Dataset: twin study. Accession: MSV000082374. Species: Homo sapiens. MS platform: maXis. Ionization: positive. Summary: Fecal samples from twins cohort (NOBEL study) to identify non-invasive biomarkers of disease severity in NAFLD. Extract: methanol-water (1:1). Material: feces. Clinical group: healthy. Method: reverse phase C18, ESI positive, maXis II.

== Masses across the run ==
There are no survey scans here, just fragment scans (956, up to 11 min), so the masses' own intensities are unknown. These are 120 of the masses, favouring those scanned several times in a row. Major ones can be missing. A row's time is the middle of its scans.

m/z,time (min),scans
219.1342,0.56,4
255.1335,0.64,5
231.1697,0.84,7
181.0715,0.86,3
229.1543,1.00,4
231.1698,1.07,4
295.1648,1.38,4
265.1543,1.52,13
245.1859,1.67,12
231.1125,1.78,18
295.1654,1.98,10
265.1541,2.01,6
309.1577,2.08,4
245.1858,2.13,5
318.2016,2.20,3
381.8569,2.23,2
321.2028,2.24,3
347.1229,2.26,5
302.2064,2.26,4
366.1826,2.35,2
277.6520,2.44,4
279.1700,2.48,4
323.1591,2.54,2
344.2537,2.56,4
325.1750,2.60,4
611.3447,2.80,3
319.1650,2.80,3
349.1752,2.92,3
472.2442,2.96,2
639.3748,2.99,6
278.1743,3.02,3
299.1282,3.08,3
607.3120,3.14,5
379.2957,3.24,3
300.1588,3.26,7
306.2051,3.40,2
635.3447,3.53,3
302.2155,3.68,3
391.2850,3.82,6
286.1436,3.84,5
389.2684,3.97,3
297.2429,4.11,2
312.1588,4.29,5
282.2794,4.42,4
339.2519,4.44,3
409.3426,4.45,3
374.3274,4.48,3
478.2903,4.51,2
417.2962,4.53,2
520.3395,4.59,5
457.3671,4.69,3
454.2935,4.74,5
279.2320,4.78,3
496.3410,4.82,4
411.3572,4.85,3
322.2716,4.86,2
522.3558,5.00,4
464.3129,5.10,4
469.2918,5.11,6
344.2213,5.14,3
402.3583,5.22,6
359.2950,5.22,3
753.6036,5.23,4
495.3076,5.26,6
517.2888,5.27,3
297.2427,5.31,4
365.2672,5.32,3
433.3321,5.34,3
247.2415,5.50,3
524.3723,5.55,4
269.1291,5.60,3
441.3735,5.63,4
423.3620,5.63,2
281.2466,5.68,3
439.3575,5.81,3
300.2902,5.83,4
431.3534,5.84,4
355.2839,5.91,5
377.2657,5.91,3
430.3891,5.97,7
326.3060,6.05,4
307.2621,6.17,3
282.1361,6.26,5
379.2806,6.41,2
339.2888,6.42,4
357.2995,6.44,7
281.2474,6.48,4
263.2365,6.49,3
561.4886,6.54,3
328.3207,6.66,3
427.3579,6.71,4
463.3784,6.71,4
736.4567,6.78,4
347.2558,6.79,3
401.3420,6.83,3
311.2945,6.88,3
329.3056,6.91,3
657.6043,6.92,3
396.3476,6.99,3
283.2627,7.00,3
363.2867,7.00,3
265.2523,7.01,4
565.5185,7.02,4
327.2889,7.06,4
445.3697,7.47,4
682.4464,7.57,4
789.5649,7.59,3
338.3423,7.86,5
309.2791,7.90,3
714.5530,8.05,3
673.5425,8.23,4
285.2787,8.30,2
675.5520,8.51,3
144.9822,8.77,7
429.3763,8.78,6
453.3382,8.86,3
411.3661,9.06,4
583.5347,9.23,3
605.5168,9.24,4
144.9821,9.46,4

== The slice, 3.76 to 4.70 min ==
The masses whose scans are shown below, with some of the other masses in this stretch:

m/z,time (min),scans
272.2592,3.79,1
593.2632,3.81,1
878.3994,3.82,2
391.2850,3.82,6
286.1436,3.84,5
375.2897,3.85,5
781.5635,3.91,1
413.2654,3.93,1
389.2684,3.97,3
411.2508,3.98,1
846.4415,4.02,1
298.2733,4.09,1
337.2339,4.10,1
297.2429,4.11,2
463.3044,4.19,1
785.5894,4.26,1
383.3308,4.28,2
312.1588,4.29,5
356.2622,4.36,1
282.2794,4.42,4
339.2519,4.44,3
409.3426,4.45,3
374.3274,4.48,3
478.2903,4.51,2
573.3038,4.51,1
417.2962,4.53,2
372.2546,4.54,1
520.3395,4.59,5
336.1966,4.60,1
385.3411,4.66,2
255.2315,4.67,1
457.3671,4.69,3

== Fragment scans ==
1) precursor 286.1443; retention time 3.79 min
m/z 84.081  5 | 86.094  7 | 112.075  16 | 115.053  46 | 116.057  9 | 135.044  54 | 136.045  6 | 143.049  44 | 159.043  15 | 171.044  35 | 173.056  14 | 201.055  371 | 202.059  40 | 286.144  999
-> [M+H]+, C17H19NO3, O=C(C=CC=Cc1ccc2c(c1)OCO2)N1CCCCC1, Piperine [level 2] Stereochemistry is not determined.
Peaks:
- 84.081 = C5H10N+ tetrahydropyridinium (piperidine type)
- 112.075 = C6H10NO+ (*C(=O)N1CCCCC1)
- 115.053 = C9H7+ (C8H13NO3 lost)
- 135.044 = C8H7O2+ (C9H13NO lost)
- 143.049 = C10H7O+ (C7H13NO2 lost)
- 159.043 = C10H7O2+ (C7H13NO lost)
- 171.044 = C11H7O2+ (C6H13NO lost)
- 201.055 = C12H9O3+ (*C(=O)C=CC=Cc1ccc2c(c1)OCO2)
- 286.144 = precursor

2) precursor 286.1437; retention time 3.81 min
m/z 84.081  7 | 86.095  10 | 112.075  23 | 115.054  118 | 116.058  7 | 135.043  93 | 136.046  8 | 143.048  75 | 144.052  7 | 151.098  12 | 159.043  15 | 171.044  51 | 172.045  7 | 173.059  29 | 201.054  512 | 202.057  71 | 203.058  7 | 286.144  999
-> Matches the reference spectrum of Piperine. Formula C17H19NO3, ion [M+H]+, structure O=C(C=CC=Cc1ccc2c(c1)OCO2)N1CCCCC1. A positional isomer or stereoisomer could give the same spectrum.
Peaks:
- 84.081 = C5H10N+ tetrahydropyridinium (piperidine type)
- 112.075 = C6H10NO+ (*C(=O)N1CCCCC1)
- 115.054 = C9H7+ (C8H13NO3 lost)
- 135.043 = C8H7O2+ (C9H13NO lost)
- 143.048 = C10H7O+ (C7H13NO2 lost)
- 159.043 = C10H7O2+ (C7H13NO lost)
- 173.059 = C11H9O2+ (*C=CC=Cc1ccc2c(c1)OCO2)
- 201.054 = C12H9O3+ (*C(=O)C=CC=Cc1ccc2c(c1)OCO2)
- 286.144 = precursor

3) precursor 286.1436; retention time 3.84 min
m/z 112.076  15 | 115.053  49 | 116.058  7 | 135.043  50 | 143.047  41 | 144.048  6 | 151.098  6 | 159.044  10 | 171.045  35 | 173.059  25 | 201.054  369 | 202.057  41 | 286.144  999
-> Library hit: Piperine; C17H19NO3; [M+H]+; O=C(C=CC=Cc1ccc2c(c1)OCO2)N1CCCCC1.
Peaks:
- 112.076 = C6H10NO+ (*C(=O)N1CCCCC1)
- 115.053 = C9H7+ (C8H13NO3 lost)
- 135.043 = C8H7O2+ (C9H13NO lost)
- 159.044 = C10H7O2+ (C7H13NO lost)
- 173.059 = C11H9O2+ (*C=CC=Cc1ccc2c(c1)OCO2)
- 201.054 = C12H9O3+ (*C(=O)C=CC=Cc1ccc2c(c1)OCO2)
- 286.144 = precursor

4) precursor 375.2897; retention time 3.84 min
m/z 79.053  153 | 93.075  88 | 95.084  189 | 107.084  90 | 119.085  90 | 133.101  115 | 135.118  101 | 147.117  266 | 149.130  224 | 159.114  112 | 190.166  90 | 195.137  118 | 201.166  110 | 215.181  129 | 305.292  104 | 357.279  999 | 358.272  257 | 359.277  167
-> The ion is C24H39O3+.
Peaks:
- 79.053 = C6H7+
- 95.084 = C7H11+
- 119.085 = C9H11+
- 133.101 = C10H13+
- 147.117 = C11H15+
- 195.137 = C12H19O2+ (C12H20O lost)
- 357.279 = C24H37O2+ (H2O lost)

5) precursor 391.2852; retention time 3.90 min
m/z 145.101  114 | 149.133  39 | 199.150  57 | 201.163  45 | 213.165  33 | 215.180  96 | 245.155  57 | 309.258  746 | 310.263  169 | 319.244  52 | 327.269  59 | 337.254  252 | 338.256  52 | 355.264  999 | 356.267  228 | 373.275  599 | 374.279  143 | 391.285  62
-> C24H38O4, seen as [M+H]+. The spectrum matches 12-Ketolithocholic acid, CC(CCC(=O)O)C1CCC2C3CCC4CC(O)CCC4(C)C3CC(=O)C12C (MSI level 2).
Peaks:
- 145.101 = C11H13+
- 201.163 = C15H21+ (C9H18O4 lost)
- 215.180 = C16H23+ (C8H16O4 lost)
- 309.258 = C23H33+
- 355.264 = C24H35O2+ (2 H2O lost)
- 391.285 = precursor

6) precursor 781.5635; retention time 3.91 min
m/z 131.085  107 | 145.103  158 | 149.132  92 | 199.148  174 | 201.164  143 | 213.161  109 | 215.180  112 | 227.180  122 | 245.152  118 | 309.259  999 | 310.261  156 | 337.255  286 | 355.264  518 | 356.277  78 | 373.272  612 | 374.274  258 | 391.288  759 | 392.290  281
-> The ion is C48H77O8+. A better scan would help confirm this.

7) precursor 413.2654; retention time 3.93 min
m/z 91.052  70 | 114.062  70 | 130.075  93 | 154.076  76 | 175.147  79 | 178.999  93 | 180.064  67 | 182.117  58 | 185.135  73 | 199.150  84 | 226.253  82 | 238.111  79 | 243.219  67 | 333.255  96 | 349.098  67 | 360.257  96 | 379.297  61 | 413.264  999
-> Ion formula probably C24H38NaO4+.

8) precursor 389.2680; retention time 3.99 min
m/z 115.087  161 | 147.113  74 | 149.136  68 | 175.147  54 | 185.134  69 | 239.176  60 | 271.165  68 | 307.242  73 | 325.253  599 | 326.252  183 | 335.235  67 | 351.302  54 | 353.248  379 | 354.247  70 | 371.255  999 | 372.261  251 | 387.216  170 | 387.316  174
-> The ion is C24H37O4+. A better scan would help confirm this.
Structure candidates for C24H36O4 [M+H]+, most likely first:
- 3,12-Diketocholanic acid, CC(CCC(=O)O)C1CCC2C3CCC4CC(=O)CCC4(C)C3CC(=O)C12C, p=0.22
- not listed, p=0.78
Peaks:
- 175.147 = C13H19+
- 307.242 = C23H31+
- 325.253 = C23H33O+ (CH2O2 + H2O lost)
- 335.235 = C24H31O+ (3 H2O lost)
- 353.248 = C24H33O2+ (2 H2O lost)
- 371.255 = C24H35O3+ (H2O lost)

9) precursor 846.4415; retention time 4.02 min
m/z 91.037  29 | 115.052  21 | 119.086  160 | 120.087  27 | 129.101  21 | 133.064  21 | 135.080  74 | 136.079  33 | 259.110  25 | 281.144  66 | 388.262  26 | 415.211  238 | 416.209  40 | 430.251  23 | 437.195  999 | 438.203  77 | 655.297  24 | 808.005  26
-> [2M+NH4]+ of C24H30O6; a weak lead is Dimethyldibenzylidene sorbitol, Cc1ccc(C2OC3COC(c4ccc(C)c(C)c4)OC3C(C(O)CO)O2)cc1C or something close to it. This ion alone may not settle the call.
Peaks:
- 135.080 = C9H11O+
- 415.211 = C24H31O6+
- 416.209 = C16H34NO11+
- 437.195 = C26H29O6+
- 438.203 = C29H28NO3+

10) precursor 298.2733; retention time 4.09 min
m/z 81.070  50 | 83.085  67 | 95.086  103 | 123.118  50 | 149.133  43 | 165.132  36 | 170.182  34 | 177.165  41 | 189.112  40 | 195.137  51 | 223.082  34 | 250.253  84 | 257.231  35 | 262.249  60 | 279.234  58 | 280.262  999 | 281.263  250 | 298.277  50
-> The ion is C18H36NO2+. A better scan would help confirm this.
Peaks:
- 81.070 = C6H9+
- 83.085 = C6H11+
- 95.086 = C7H11+
- 250.253 = C17H32N+ (CH4O2 lost)
- 280.262 = C18H34NO+ (H2O lost)

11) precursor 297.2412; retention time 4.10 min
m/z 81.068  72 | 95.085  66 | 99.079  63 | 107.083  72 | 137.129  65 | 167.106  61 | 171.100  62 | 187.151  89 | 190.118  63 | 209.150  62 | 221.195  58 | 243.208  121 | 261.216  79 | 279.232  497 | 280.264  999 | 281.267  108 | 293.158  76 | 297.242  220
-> The ion is C18H33O3+. Much of the strong signal is not assigned to this ion.

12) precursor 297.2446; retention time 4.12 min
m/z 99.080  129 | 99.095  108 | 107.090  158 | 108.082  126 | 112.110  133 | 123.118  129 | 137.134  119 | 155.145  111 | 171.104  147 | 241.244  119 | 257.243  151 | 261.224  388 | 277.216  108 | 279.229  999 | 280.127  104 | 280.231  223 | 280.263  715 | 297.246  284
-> Precursor loses 2 H2O to 261.224.

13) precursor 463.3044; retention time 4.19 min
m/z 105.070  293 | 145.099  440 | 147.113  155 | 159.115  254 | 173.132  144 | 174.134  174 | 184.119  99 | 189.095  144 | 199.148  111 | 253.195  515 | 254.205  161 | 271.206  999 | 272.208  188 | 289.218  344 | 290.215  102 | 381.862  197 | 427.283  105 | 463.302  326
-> Ion formula probably C27H43O6+.

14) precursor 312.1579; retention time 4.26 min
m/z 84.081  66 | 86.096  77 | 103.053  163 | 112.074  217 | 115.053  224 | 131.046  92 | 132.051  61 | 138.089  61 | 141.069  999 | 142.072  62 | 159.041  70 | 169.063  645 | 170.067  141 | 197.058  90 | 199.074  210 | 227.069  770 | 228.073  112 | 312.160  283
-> The ion is C19H22NO3+.
Peaks:
- 84.081 = C5H10N+
- 86.096 = C5H12N+
- 103.053 = C8H7+
- 141.069 = C11H9+ (C8H13NO3 lost)
- 169.063 = C12H9O+ (C7H13NO2 lost)
- 197.058 = C13H9O2+ (C6H13NO lost)
- 199.074 = C13H11O2+ (C6H11NO lost)
- 227.069 = C14H11O3+ (C5H11N lost)
- 312.160 = precursor

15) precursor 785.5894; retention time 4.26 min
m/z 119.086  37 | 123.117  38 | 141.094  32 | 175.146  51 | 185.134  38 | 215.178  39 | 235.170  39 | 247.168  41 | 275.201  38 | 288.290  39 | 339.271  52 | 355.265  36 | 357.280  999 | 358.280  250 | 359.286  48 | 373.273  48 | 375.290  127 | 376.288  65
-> The ion is C48H81O8+.

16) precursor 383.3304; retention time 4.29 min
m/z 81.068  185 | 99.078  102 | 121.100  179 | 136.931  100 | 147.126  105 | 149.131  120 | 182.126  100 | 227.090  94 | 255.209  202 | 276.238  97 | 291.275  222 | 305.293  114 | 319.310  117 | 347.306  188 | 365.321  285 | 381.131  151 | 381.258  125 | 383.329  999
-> Ion formula probably C27H43O+.

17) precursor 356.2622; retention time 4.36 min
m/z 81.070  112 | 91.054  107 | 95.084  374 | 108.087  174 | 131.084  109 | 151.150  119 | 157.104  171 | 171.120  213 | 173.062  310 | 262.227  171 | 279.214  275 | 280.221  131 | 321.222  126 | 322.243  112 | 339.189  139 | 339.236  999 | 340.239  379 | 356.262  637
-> Ion formula probably C20H38NO2S+. A better scan would help confirm this.

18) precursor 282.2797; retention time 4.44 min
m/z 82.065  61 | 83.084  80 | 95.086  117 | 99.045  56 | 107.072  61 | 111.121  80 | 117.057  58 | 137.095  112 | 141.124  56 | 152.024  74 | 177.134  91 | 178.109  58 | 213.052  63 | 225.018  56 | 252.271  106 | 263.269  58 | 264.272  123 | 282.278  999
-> Ion formula probably C18H36NO+.

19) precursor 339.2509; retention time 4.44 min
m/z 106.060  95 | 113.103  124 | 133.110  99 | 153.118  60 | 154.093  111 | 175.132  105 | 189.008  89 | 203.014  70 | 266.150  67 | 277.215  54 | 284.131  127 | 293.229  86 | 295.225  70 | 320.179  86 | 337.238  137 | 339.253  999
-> Ion formula probably C20H35O4+. A better scan would help confirm this.

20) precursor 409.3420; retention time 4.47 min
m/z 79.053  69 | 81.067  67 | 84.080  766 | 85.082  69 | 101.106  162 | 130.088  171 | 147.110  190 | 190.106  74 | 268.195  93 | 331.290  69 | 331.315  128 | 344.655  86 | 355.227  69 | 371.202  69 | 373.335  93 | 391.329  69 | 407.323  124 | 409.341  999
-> Probably FA 18:2 amide of lysine, C24H44N2O3, as [M+H]+.

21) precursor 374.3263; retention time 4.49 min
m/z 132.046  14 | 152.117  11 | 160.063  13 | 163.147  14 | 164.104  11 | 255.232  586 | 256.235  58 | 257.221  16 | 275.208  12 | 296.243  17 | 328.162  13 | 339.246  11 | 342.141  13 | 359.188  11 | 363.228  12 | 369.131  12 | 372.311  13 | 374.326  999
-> Ion formula probably C21H44NO4+.
Peaks:
- 255.232 = C16H31O2+ (C5H13NO2 lost)
- 374.326 = precursor

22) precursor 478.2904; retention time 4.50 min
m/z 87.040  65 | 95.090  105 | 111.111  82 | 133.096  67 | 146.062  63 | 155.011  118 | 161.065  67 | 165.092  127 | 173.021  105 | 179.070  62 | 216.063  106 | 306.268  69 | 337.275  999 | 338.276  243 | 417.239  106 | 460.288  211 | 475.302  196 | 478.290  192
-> Fragments are those of a lysophosphatidylethanolamine. Mass fits LPE 18:2, C23H44NO7P, as [M+H]+.
Peaks:
- 173.021 = C3H10O6P+
- 179.070 = C10H11O3+
- 216.063 = C5H15NO6P+
- 417.239 = C21H38O6P+ (C2H7NO lost)
- 478.290 = precursor

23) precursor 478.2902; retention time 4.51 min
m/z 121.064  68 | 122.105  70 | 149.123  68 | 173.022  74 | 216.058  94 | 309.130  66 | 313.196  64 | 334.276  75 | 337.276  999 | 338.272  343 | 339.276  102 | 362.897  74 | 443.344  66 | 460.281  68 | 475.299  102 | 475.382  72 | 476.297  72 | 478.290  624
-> Ion formula probably C23H45NO7P+.

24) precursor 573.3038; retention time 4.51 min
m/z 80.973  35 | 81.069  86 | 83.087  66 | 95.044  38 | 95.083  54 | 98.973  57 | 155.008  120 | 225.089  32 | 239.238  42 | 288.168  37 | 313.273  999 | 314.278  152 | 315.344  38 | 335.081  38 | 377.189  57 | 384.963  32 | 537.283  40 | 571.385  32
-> Tentatively the lipid LPI 16:0 (C25H49O12P, [M+H]+).
Peaks:
- 313.273 = C19H37O3+
- 537.283 = C25H46O10P+ (2 H2O lost)

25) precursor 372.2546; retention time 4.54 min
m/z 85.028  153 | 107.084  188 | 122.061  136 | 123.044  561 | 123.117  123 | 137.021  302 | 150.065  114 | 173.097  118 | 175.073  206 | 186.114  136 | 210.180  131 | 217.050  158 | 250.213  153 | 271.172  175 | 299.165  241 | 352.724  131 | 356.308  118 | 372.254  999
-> Ion formula probably C23H34NO3+. A better scan would help confirm this.

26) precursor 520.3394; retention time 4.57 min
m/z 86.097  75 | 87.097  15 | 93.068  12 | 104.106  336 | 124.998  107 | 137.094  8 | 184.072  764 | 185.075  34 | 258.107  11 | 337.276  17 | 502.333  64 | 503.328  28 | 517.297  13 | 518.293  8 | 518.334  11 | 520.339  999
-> Level 3: LPC 18:2 | C26H50NO7P | [M+H]+. Double-bond position and branching are not determined.
Peaks:
- 86.097 = C5H12N+
- 104.106 = C5H14NO+
- 184.072 = C5H15NO4P+
- 520.339 = precursor

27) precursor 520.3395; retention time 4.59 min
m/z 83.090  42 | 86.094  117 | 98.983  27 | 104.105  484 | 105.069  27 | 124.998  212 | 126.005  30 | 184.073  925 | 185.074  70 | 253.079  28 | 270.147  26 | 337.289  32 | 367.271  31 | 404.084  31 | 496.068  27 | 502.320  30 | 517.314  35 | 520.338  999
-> Lipid: LPC 18:2 (C26H50NO7P, [M+H]+). The chain is known only by its carbons and double bonds.
Peaks:
- 124.998 = C2H6O4P+
- 184.073 = C5H15NO4P+
- 520.338 = precursor

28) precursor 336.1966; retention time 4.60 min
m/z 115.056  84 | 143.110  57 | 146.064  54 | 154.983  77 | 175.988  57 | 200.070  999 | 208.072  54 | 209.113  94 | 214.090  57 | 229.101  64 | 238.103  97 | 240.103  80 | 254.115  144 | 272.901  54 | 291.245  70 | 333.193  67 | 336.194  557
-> Ion C22H26NO2+, likely [M+H]+ of C22H25NO2; structure open. A better scan would help confirm this.
Structure candidates for C22H25NO2 [M+H]+, most likely first:
- CC=CC1Oc2c(-c3ccccc3)c[nH]c(=O)c2C2C(C)CCCC12, p=0.47
- not listed, p=0.53
Peaks:
- 200.070 = C12H10NO2+ (C10H16 lost)
- 336.194 = precursor

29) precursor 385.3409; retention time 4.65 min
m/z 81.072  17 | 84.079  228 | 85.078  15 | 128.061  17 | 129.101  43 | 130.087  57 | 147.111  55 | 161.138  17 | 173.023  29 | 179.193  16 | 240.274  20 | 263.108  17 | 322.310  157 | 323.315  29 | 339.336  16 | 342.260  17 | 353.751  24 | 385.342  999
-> The ion is C22H45N2O3+.

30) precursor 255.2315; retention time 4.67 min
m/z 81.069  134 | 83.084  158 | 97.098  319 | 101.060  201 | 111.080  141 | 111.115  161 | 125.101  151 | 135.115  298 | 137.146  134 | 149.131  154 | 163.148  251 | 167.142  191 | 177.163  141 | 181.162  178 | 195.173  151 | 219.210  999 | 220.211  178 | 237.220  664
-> The ion is C16H31O2+. Much of the strong signal is not assigned to this ion.

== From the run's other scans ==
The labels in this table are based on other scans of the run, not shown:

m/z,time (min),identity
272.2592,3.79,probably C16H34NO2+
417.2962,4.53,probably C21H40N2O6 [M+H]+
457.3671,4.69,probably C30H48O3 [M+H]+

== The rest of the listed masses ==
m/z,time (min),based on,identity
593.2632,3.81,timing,probably [2M+Na]+ of the molecule that gives 286.1436 (putatively Piperine)
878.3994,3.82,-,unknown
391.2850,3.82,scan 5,"putatively 12-Ketolithocholic acid, C24H38O4 [M+H]+"
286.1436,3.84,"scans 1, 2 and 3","putatively Piperine, C17H19NO3 [M+H]+"
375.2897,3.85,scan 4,C24H39O3+
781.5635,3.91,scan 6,probably C48H77O8+
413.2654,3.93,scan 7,tentatively C24H38NaO4+
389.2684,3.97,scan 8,probably C24H37O4+
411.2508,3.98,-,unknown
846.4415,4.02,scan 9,"tentatively Dimethyldibenzylidene sorbitol or an isomer, C24H30O6 [2M+NH4]+"
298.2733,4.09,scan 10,probably C18H36NO2+
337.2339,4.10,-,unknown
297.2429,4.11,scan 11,probably C18H33O3+ (the spectrum may be mixed)
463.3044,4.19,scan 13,tentatively C27H43O6+
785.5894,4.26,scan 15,probably C48H81O8+
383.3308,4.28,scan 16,tentatively C27H43O+
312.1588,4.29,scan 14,C19H22NO3+
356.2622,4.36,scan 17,tentatively C20H38NO2S+
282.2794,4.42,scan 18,tentatively C18H36NO+
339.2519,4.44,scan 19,tentatively C20H35O4+
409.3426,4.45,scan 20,"likely FA 18:2 amide of lysine, C24H44N2O3 [M+H]+"
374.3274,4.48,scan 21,tentatively C21H44NO4+
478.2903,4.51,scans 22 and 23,"LPE 18:2, C23H44NO7P [M+H]+"
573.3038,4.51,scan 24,"tentatively LPI 16:0, C25H49O12P [M+H]+"
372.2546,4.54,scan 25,tentatively C23H34NO3+
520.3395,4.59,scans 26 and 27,"LPC 18:2, C26H50NO7P [M+H]+"
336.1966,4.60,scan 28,probably C22H25NO2 [M+H]+
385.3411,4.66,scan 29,probably C22H45N2O3+
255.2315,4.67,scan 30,probably C16H31O2+ (the spectrum may be mixed)

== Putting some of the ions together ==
- At 3.84 min, 2 masses probably come from one molecule, putatively Piperine (C17H19NO3): 286.1436 [M+H]+ and 593.2632 [2M+Na]+.